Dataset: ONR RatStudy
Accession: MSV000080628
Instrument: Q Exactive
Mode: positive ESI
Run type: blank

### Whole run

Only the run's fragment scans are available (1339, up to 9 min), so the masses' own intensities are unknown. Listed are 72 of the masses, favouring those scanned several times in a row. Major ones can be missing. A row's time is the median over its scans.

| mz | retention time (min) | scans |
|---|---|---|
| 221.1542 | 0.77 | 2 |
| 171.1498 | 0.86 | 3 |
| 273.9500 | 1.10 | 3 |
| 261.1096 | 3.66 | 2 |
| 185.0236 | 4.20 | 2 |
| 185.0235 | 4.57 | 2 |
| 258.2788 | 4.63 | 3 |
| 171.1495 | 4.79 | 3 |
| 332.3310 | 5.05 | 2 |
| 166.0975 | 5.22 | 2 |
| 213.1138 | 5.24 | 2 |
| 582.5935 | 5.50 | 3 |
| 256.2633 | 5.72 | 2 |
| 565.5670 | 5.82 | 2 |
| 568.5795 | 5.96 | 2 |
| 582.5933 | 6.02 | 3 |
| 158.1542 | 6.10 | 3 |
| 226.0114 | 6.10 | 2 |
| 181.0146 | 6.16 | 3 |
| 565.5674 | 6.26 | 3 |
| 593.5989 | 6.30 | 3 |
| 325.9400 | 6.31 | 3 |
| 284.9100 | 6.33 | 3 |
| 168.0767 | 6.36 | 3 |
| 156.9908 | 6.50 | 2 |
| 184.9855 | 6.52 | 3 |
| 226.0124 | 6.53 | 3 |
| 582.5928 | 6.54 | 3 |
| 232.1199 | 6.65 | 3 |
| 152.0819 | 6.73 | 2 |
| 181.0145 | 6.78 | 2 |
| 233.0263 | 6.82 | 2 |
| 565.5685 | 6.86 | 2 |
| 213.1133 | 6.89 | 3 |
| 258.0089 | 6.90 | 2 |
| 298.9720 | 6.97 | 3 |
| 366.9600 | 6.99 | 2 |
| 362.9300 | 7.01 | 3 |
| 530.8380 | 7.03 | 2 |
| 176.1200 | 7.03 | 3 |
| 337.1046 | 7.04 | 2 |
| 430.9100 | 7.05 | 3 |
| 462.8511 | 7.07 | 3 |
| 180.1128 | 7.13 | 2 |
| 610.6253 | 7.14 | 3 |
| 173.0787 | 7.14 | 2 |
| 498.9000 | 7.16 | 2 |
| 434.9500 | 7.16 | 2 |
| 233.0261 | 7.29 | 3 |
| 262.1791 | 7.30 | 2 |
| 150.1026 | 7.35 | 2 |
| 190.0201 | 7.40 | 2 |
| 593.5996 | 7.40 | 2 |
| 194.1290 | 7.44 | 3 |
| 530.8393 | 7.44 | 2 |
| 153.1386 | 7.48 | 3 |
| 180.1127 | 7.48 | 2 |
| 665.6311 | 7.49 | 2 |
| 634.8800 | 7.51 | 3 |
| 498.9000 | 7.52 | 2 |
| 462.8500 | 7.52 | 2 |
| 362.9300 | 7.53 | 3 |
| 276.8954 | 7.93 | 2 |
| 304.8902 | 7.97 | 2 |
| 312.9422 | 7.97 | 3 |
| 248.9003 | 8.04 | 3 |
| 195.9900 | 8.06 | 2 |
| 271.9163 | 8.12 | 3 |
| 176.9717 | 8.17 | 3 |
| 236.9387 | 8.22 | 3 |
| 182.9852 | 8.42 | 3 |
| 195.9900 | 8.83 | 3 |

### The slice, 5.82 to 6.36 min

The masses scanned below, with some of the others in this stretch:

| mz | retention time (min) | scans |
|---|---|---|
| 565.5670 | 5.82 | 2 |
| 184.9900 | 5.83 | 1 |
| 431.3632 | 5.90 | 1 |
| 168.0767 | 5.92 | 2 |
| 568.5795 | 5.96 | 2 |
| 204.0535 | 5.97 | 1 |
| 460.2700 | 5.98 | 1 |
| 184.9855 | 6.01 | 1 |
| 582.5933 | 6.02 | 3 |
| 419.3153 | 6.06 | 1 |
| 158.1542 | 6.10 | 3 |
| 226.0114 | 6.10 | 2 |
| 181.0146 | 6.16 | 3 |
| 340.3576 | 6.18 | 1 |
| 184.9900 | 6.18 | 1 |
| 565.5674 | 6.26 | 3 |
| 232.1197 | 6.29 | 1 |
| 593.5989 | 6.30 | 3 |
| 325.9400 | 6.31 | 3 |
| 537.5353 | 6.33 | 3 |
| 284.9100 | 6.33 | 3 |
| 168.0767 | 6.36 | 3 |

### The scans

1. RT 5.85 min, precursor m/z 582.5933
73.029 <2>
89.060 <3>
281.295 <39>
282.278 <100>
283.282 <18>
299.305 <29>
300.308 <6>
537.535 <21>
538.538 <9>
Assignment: Tentative composition C36H76N3O2+. (p = 0.58).
Peak formulas, by exact mass: 537.535: C34H69N2O2+ loss of C2H7N | 299.305: C18H39N2O+ | 282.278: C18H36NO+ | 281.295: C18H37N2+
Chance of each structure for C36H72N2O2 [M+NH4]+: N-[2-(hexadecanoylamino)ethyl]octadecanamide, CCCCCCCCCCCCCCCCCC(=O)NCCNC(=O)CCCCCCCCCCCCCCC (16%) | something else (84%)

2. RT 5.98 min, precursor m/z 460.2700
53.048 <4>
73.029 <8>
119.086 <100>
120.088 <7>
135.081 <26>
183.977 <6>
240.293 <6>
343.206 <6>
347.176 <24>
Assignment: Tentative composition C27H34N5O2+. This scan alone may not settle the call. (p = 0.77).
Peak formulas, by exact mass: 347.176: C22H23N2O2+ | 135.081: C9H11O+ | 119.086: C9H11+ | 73.029: C3H5O2+

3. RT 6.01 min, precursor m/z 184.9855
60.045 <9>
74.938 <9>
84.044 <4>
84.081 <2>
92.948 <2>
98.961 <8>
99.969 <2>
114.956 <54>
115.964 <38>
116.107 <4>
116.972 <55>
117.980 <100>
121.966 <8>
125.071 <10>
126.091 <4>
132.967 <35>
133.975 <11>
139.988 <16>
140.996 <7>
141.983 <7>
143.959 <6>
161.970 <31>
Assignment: Likely inorganic or metal-containing ion. (p = 0.80)

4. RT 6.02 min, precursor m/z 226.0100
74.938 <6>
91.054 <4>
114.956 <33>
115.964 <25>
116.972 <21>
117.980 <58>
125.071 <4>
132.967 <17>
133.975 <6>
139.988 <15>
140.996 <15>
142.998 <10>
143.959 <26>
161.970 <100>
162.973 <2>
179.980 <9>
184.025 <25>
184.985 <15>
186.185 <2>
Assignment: Likely inorganic or metal-containing ion. (p = 0.80)

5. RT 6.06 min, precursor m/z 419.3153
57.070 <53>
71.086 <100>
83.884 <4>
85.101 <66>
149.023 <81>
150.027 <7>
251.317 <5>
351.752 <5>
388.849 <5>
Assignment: Ion C26H43O4+, likely [M+H]+ of C26H42O4; structure open. (p = 0.98).
Peak formulas, by exact mass: 149.023: C8H5O3+ | 85.101: C6H13+ | 71.086: C5H11+ | 57.070: C4H9+

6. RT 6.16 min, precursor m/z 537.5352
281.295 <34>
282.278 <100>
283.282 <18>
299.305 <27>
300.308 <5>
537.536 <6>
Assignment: [M+H]+ of C34H68N2O2; a weak lead is N-[2-(hexadecanoylamino)ethyl]hexadecanamide, CCCCCCCCCCCCCCCC(=O)NCCNC(=O)CCCCCCCCCCCCCCC or something close to it. (p = 0.68).
Peak formulas, by exact mass: 537.536: C34H69N2O2+ (precursor) | 299.305: C18H39N2O+ | 282.278: C18H36NO+ | 281.295: C18H37N2+

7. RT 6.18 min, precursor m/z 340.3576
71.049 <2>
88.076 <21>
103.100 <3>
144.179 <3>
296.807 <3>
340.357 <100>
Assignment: Tentative composition C22H46NO+. (p = 0.77).
Peak formulas, by exact mass: 340.357: C22H46NO+ (precursor) | 88.076: C4H10NO+ | 71.049: C4H7O+
Chance of each structure for C22H45NO [M+H]+: 4-octadecylmorpholine, CCCCCCCCCCCCCCCCCCN1CCOCC1 (12%) | Docosanamide, CCCCCCCCCCCCCCCCCCCCCC(N)=O (4%) | something else (84%)

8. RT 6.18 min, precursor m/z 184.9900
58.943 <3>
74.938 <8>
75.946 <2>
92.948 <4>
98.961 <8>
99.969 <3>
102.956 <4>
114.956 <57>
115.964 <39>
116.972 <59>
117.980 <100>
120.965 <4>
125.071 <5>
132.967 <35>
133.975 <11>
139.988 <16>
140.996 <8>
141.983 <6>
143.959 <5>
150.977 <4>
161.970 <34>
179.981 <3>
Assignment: Likely inorganic or metal-containing ion. (p = 0.80)

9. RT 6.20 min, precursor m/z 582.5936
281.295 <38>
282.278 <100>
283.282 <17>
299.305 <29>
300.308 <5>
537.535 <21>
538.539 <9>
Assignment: Likely N-[2-(hexadecanoylamino)ethyl]octadecanamide, CCCCCCCCCCCCCCCCCC(=O)NCCNC(=O)CCCCCCCCCCCCCCC or a close isomer (C36H72N2O2, [M+NH4]+). (p = 0.72).
Peak formulas, by exact mass: 537.535: C34H69N2O2+ loss of C2H7N | 299.305: C18H39N2O+ | 282.278: C18H36NO+ | 281.295: C18H37N2+

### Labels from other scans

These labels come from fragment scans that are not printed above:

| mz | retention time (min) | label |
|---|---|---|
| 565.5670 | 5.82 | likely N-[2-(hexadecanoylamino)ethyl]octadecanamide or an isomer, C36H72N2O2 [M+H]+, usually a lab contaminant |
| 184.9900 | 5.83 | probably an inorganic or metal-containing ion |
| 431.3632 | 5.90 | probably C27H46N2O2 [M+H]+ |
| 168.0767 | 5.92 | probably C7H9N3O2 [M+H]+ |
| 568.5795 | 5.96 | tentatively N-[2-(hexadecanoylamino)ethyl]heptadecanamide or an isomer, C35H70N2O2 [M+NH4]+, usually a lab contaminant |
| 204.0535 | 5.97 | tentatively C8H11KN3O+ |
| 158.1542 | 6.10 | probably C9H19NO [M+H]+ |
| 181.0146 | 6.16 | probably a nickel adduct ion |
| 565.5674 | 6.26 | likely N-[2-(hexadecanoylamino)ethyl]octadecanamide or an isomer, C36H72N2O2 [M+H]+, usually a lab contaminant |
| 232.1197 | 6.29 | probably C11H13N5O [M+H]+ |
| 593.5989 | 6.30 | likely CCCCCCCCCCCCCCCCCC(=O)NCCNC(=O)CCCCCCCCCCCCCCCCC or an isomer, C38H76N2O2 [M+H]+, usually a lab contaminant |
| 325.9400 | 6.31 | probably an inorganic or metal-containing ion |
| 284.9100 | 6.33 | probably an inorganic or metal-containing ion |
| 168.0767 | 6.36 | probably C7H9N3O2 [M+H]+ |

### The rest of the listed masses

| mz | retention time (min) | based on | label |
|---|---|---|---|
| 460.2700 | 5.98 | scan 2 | tentatively C27H34N5O2+ |
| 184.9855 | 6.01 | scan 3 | probably an inorganic or metal-containing ion |
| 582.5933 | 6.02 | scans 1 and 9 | likely N-[2-(hexadecanoylamino)ethyl]octadecanamide or an isomer, C36H72N2O2 [M+NH4]+, usually a lab contaminant |
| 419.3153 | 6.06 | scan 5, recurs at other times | probably C26H42O4 [M+H]+ (perhaps background, or a peak's tail) |
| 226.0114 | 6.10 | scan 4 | probably an inorganic or metal-containing ion |
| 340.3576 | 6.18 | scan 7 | tentatively C22H46NO+ |
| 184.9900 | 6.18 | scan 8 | probably an inorganic or metal-containing ion |
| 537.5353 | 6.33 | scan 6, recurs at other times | tentatively N-[2-(hexadecanoylamino)ethyl]hexadecanamide or an isomer, C34H68N2O2 [M+H]+, usually a lab contaminant (perhaps background, or a peak's tail) |